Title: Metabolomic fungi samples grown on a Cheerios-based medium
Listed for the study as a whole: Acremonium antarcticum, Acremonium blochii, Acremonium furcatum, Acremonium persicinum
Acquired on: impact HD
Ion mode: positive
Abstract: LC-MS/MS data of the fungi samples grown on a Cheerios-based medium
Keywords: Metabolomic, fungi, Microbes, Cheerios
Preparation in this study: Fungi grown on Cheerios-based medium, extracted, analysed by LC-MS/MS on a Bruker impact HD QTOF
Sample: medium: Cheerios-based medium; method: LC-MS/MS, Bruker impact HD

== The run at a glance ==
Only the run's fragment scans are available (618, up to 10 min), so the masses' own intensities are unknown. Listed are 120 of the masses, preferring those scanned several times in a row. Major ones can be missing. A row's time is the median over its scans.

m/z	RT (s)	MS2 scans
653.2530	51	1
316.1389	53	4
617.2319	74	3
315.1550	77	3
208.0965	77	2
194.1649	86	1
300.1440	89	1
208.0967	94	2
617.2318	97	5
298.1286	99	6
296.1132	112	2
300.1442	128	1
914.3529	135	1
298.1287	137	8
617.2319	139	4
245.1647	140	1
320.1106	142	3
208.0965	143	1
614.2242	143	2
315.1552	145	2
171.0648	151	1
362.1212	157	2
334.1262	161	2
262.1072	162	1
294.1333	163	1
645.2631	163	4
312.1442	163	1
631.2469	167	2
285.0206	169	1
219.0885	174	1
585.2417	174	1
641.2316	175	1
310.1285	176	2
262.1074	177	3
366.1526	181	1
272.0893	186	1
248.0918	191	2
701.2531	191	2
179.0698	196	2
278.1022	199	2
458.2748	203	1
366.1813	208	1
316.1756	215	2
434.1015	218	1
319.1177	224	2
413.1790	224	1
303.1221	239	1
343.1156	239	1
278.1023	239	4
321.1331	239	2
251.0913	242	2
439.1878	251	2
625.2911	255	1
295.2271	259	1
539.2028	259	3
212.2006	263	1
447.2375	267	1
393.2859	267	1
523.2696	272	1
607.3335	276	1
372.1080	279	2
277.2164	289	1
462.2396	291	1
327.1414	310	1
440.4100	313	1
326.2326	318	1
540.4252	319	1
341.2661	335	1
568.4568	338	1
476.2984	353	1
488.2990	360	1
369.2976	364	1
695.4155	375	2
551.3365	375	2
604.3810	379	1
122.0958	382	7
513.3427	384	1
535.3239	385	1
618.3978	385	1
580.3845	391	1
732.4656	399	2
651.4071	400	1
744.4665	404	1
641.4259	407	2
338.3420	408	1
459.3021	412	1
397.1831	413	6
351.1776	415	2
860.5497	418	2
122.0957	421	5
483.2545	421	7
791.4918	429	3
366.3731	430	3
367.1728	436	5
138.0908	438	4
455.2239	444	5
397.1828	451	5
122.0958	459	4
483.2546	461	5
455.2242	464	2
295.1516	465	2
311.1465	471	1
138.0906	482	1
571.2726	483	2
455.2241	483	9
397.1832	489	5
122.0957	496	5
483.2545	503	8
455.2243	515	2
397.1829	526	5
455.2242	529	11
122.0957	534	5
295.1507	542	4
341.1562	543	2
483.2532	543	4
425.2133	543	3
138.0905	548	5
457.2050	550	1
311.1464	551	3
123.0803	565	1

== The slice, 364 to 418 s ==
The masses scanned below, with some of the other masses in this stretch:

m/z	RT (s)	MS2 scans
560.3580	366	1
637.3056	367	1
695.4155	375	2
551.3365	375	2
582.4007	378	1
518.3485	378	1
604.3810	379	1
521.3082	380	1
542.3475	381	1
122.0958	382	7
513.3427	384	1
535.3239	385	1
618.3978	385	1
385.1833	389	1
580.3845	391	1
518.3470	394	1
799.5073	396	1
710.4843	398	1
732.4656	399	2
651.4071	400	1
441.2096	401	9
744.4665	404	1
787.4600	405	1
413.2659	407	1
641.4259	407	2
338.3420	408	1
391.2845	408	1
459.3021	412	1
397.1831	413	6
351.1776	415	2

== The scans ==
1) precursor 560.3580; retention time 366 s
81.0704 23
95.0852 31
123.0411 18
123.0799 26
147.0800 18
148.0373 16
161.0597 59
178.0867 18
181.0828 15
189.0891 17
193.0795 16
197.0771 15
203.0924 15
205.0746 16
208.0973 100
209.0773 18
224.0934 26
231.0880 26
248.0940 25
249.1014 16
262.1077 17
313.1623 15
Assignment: Best ion formula, uncertain: C32H50NO7+. The call may need more than this one scan. (p = 0.60).
Peaks:
81.0704: C6H9+
95.0852: C7H11+
147.0800: C10H11O+
161.0597: C10H9O2+
178.0867: C10H12NO2+
189.0891: C12H13O2+
203.0924: C9H15O5+
208.0973: C11H14NO3+
262.1077: C14H16NO4+
313.1623: C16H25O6+

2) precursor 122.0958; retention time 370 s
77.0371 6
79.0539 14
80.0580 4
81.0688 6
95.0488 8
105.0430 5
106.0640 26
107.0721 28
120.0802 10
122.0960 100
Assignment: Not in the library, but it fragments like 3,5-Dimethylpyridine (Cc1cncc(C)c1) offset by +14.0157 = +CH2. Formula C8H11N, [M+H]+. Probably one more CH2 (methylated form or homolog); the site is not known. The link is tentative.
Peaks:
77.0371: C6H5+ loss of C2H7N
79.0539: C6H7+ loss of C2H5N
81.0688: C6H9+ loss of C2H3N
106.0640: C7H8N+ loss of CH4
122.0960: precursor

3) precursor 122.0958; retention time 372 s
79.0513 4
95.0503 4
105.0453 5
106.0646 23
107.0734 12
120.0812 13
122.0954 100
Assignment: Likely formula C8H11N ([M+H]+, ion C8H12N+). (p = 0.99). Class: Pyridines and derivatives.
Ranked candidates for C8H11N [M+H]+:
2,4,6-Trimethylpyridine, Cc1cc(C)nc(C)c1 (38%)
2,3,6-trimethylpyridine, Cc1ccc(C)c(C)n1 (4%)
not listed (58%)
Peaks:
106.0646: C7H8N+ loss of CH4
122.0954: precursor

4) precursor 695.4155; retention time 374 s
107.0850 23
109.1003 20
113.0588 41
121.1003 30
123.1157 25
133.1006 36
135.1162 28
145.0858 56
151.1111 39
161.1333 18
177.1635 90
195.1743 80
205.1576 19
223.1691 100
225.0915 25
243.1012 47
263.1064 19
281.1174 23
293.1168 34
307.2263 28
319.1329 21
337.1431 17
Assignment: Ion formula C41H59O9+; adduct and structure open. (p = 0.92).
Peaks:
107.0850: C8H11+
109.1003: C8H13+
113.0588: C6H9O2+
121.1003: C9H13+
123.1157: C9H15+
133.1006: C10H13+
135.1162: C10H15+
145.0858: C7H13O3+
151.1111: C10H15O+
161.1333: C12H17+
177.1635: C13H21+
195.1743: C13H23O+
205.1576: C14H21O+
223.1691: C14H23O2+
225.0915: C15H13O2+
243.1012: C15H15O3+
263.1064: C18H15O2+
281.1174: C18H17O3+
293.1168: C19H17O3+
307.2263: C19H31O3+
319.1329: C21H19O3+
337.1431: C21H21O4+

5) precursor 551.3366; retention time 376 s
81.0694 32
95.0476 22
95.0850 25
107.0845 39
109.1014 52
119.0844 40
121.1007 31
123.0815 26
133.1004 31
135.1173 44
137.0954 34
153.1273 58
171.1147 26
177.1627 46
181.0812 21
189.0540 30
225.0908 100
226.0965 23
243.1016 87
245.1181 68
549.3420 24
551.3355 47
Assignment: Likely formula C34H46O6 ([M+H]+, ion C34H47O6+). (p = 0.75).
Peaks:
81.0694: C6H9+
95.0476: C6H7O+
95.0850: C7H11+
107.0845: C8H11+
109.1014: C8H13+
119.0844: C9H11+
121.1007: C9H13+
133.1004: C10H13+
135.1173: C10H15+
137.0954: C9H13O+
153.1273: C10H17O+
177.1627: C13H21+
189.0540: C11H9O3+
225.0908: C15H13O2+
243.1016: C15H15O3+
245.1181: C15H17O3+
551.3355: precursor

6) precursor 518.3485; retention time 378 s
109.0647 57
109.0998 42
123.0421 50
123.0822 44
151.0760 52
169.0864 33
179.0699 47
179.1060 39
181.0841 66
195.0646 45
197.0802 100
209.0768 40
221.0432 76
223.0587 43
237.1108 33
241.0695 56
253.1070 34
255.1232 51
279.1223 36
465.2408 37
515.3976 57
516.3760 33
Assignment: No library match. No formula scored well.

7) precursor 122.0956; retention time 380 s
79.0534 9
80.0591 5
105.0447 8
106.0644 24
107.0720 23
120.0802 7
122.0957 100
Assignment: Likely formula C8H11N ([M+H]+, ion C8H12N+). (p = 0.99). Class: Pyridines and derivatives.
Ranked candidates for C8H11N [M+H]+:
2,4,6-Trimethylpyridine, Cc1cc(C)nc(C)c1 (38%)
2,3,6-trimethylpyridine, Cc1ccc(C)c(C)n1 (4%)
not listed (58%)
Peaks:
79.0534: C6H7+ loss of C2H5N
106.0644: C7H8N+ loss of CH4
122.0957: precursor

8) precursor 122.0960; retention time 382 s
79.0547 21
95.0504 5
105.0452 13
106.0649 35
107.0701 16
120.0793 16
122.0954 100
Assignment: Likely formula C8H11N ([M+H]+, ion C8H12N+). (p = 0.99).
Ranked candidates for C8H11N [M+H]+:
2,4,6-Trimethylpyridine, Cc1cc(C)nc(C)c1 (38%)
2,3,6-trimethylpyridine, Cc1ccc(C)c(C)n1 (4%)
not listed (58%)
Peaks:
79.0547: C6H7+ loss of C2H5N
106.0649: C7H8N+ loss of CH4
122.0954: precursor

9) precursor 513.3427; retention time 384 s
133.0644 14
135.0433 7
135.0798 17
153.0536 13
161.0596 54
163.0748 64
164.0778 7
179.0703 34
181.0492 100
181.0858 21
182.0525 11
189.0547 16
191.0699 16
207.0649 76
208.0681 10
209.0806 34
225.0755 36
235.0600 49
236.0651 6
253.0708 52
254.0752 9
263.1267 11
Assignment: Likely formula C28H48O8 ([M+H]+, ion C28H49O8+). (p = 0.86).
Peaks:
133.0644: C9H9O+
135.0433: C8H7O2+
135.0798: C9H11O+
153.0536: C8H9O3+
161.0596: C10H9O2+
163.0748: C10H11O2+
179.0703: C10H11O3+
181.0492: C9H9O4+
181.0858: C10H13O3+
189.0547: C11H9O3+
191.0699: C11H11O3+
207.0649: C11H11O4+
225.0755: C11H13O5+
235.0600: C12H11O5+
253.0708: C12H13O6+
263.1267: C15H19O4+

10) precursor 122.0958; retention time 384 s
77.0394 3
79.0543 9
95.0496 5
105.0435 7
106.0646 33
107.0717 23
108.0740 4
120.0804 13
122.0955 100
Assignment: Ion formula C8H12N+; adduct and structure open. (p = 0.92).
Peaks:
77.0394: C6H5+ loss of C2H7N
79.0543: C6H7+ loss of C2H5N
106.0646: C7H8N+ loss of CH4
122.0955: precursor

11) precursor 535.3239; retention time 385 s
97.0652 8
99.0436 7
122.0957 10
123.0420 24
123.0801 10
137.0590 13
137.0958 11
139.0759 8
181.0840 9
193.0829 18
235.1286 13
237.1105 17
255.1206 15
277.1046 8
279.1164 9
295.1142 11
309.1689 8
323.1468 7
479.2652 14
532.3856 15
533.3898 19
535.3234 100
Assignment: Comes out with scan 9, and the two masses fit one molecule, C28H48O8, as [M+H]+ there and [M+Na]+ here. The ion is then C28H48NaO8+.
Peaks:
97.0652: C6H9O+
99.0436: C5H7O2+
137.0590: C8H9O2+
137.0958: C9H13O+
139.0759: C8H11O2+
193.0829: C9H14NaO3+
235.1286: C12H20NaO3+
295.1142: C13H20NaO6+
535.3234: precursor

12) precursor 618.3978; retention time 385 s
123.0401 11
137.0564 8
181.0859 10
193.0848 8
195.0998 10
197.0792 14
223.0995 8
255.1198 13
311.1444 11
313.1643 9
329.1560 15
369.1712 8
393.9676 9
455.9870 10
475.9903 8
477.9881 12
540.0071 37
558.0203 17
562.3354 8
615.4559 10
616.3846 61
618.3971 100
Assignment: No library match. No formula scored well. Losses from the precursor: C4H8 to 562.3354.

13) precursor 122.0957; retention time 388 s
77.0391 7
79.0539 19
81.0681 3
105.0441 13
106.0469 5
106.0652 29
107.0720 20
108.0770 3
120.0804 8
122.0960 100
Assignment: Ion formula C8H12N+; adduct and structure open. (p = 0.92).
Peaks:
77.0391: C6H5+ loss of C2H7N
79.0539: C6H7+ loss of C2H5N
106.0652: C7H8N+ loss of CH4
122.0960: precursor

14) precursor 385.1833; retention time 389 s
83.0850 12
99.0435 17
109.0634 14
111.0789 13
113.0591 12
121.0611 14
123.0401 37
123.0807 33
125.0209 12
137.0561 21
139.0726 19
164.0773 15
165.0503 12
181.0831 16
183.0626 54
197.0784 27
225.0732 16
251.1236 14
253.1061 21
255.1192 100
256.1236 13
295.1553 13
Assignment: Best ion formula, uncertain: C19H29O8+. This scan alone may not settle the call. Much of the strong signal is not assigned to this ion.

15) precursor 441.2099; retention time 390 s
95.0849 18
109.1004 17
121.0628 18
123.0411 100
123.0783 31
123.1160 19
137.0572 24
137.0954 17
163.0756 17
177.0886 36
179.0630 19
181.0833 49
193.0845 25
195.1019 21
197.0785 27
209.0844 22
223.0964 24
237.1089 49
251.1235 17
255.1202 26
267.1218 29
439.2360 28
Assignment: Likely formula C20H34O9 ([M+Na]+, ion C20H34NaO9+). This scan alone may not settle the call. (p = 0.81).
Peaks:
95.0849: C7H11+
109.1004: C8H13+
121.0628: C6H10NaO+
123.1160: C9H15+
137.0572: C6H10NaO2+
137.0954: C9H13O+
163.0756: C10H11O2+
177.0886: C9H14NaO2+
181.0833: C8H14NaO3+
195.1019: C11H15O3+
197.0785: C8H14NaO4+
223.0964: C12H15O4+
237.1089: C11H18NaO4+
251.1235: C12H20NaO4+

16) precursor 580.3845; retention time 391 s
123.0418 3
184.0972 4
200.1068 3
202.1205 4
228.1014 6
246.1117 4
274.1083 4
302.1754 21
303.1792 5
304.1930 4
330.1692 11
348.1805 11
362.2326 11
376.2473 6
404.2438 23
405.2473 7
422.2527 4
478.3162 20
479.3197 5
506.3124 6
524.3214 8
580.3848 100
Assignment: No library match. Tentative formulas, best first: C32H54NO8+, score 0.54. Assuming C32H54NO8+: assigned ions: 524.3214 C28H46NO8+, 506.3124 C28H44NO7+, 478.3162 C27H44NO6+, 422.2527 C23H36NO6+, 404.2438 C23H34NO5+, 376.2473 C22H34NO4+, 362.2326 C21H32NO4+, 348.1805 C19H26NO5+, 302.1754 C18H24NO3+, 274.1083 C15H16NO4+, 246.1117 C14H16NO3+, 228.1014 C14H14NO2+, 202.1205 C13H16NO+, 200.1068 C13H14NO+, 184.0972 C9H14NO3+. Losses from the precursor: C4H8 to 524.3214.

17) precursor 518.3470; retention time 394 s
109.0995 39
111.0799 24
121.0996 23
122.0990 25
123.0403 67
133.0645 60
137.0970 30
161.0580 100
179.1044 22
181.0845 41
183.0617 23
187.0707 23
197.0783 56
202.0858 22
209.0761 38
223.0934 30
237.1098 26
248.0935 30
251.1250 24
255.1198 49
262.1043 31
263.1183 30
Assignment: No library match. No formula scored well. Low-mass fragments fit 137.0970 C9H13O+.

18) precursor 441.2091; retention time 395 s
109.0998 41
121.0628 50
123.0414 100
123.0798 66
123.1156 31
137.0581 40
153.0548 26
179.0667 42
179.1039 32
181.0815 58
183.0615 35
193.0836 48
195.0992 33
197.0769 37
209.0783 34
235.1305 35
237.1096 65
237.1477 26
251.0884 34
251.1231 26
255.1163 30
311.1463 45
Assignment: Likely formula C20H34O9 ([M+Na]+, ion C20H34NaO9+). This scan alone may not settle the call. (p = 0.79).
Peaks:
121.0628: C6H10NaO+
123.1156: C9H15+
153.0548: C8H9O3+
179.0667: C8H12NaO3+
179.1039: C9H16NaO2+
183.0615: C7H12NaO4+
193.0836: C9H14NaO3+
195.0992: C9H16NaO3+
197.0769: C8H14NaO4+
237.1096: C11H18NaO4+
237.1477: C14H21O3+
251.0884: C11H16NaO5+
251.1231: C12H20NaO4+

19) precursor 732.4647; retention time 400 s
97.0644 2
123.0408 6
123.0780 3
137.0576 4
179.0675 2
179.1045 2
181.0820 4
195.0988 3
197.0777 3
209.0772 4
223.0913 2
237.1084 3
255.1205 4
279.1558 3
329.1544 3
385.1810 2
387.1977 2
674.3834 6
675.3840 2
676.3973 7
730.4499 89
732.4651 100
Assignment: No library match. Tentative formulas, best first: C39H67NNaO10+, score 0.13.

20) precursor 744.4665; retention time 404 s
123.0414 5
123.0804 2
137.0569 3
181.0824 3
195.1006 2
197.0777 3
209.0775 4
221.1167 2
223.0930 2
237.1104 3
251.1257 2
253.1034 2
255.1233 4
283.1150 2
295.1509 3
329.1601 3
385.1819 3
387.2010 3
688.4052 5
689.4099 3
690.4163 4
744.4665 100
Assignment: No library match. Tentative formulas, best first: C40H67NNaO10+, score 0.09. Losses from the precursor: C4H8 to 688.4052.

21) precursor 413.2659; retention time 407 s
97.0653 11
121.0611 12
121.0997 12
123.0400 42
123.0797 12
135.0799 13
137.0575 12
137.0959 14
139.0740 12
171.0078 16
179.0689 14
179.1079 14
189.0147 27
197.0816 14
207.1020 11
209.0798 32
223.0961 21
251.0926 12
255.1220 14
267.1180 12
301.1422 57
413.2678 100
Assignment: Best ion formula, uncertain: C24H38NaO4+. (p = 0.84). Class: Benzene and substituted derivatives.
Ranked candidates for C24H38O4 [M+Na]+:
Diisooctyl phthalate, CC(C)CCCCCOC(=O)c1ccccc1C(=O)OCCCCCC(C)C (16%)
Dioctyl Phthalate, CCCCCCCCOC(=O)c1ccccc1C(=O)OCCCCCCCC (7%)
CCCCCCC(C)OC(=O)c1ccccc1C(=O)OC(C)CCCCCC (5%)
bis(2-methylheptyl) benzene-1,2-dicarboxylate, CCCCCC(C)COC(=O)c1ccccc1C(=O)OCC(C)CCCCC (3%)
not listed (69%)
Peaks:
97.0653: C6H9O+
121.0611: C6H10NaO+
135.0799: C9H11O+
137.0575: C6H10NaO2+
137.0959: C9H13O+
189.0147: C8H6NaO4+
197.0816: C10H13O4+
207.1020: C12H15O3+
223.0961: C12H15O4+
301.1422: C16H22NaO4+
413.2678: precursor

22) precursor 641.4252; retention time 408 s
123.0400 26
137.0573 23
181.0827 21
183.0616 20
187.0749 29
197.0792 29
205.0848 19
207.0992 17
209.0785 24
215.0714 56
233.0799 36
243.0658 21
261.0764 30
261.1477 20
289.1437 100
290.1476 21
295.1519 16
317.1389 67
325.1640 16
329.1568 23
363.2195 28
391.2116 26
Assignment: Best ion formula, uncertain: C35H61O10+. This ion alone may not settle the call. (p = 0.73).
Peaks:
187.0749: C12H11O2+
197.0792: C10H13O4+
205.0848: C12H13O3+
215.0714: C13H11O3+
233.0799: C13H13O4+
243.0658: C14H11O4+
261.0764: C14H13O5+
261.1477: C16H21O3+
289.1437: C17H21O4+
295.1519: C16H23O5+
317.1389: C18H21O5+
325.1640: C17H25O6+
329.1568: C16H25O7+

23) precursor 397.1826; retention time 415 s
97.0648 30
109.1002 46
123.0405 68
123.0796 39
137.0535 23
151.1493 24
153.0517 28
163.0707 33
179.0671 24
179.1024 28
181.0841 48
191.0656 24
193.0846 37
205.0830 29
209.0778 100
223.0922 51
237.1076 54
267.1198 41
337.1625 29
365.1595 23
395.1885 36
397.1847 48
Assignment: Likely formula C18H30O8 ([M+Na]+, ion C18H30NaO8+). This scan alone may not settle the call. (p = 0.84).
Peaks:
97.0648: C6H9O+
109.1002: C8H13+
153.0517: C6H10NaO3+
179.0671: C8H12NaO3+
179.1024: C9H16NaO2+
205.0830: C10H14NaO3+
223.0922: C10H16NaO4+
237.1076: C11H18NaO4+
337.1625: C16H26NaO6+ loss of C2H4O2
397.1847: precursor

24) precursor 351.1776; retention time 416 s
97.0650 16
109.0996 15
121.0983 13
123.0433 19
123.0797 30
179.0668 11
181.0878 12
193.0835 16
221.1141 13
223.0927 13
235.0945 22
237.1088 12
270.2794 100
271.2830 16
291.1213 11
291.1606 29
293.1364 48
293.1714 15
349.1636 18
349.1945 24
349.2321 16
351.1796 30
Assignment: Best ion formula, uncertain: C17H28NaO6+. The call may need more than this one scan. (p = 0.71).
Peaks:
97.0650: C6H9O+
179.0668: C8H12NaO3+
193.0835: C9H14NaO3+
221.1141: C11H18NaO3+
223.0927: C10H16NaO4+
235.0945: C11H16NaO4+
237.1088: C11H18NaO4+
291.1213: C14H20NaO5+ loss of C3H8O
291.1606: C17H23O4+
293.1714: C15H26NaO4+ loss of C2H2O2
351.1796: precursor

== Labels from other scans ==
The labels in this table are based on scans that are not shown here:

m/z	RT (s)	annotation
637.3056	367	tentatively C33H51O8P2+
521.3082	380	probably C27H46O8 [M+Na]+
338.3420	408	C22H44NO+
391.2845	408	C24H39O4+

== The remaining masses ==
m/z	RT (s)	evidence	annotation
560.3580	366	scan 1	tentatively C32H50NO7+
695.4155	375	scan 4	C41H59O9+
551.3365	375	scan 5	probably C34H46O6 [M+H]+
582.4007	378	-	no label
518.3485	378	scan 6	no label
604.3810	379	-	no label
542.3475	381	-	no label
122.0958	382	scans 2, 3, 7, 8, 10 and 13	probably C8H11N [M+H]+
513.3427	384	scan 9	probably C28H48O8 [M+H]+
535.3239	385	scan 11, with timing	probably [M+Na]+ of the molecule that gives 513.3427 (C28H48O8)
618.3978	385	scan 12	no label
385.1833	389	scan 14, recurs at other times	tentatively C19H29O8+ (the spectrum may be mixed) (perhaps background, or a peak's tail)
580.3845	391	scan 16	no label
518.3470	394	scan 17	no label
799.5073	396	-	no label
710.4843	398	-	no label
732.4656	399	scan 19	no label
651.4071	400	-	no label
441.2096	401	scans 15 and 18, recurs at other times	probably C20H34O9 [M+Na]+ (perhaps background, or a peak's tail)
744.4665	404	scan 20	no label
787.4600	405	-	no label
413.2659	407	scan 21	tentatively C24H38NaO4+
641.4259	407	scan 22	tentatively C35H61O10+
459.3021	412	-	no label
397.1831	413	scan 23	probably C18H30O8 [M+Na]+
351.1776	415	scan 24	tentatively C17H28NaO6+

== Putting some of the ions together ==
- At 384 s, 2 masses probably come from one molecule, C28H48O8: 513.3427 [M+H]+ and 535.3239 [M+Na]+.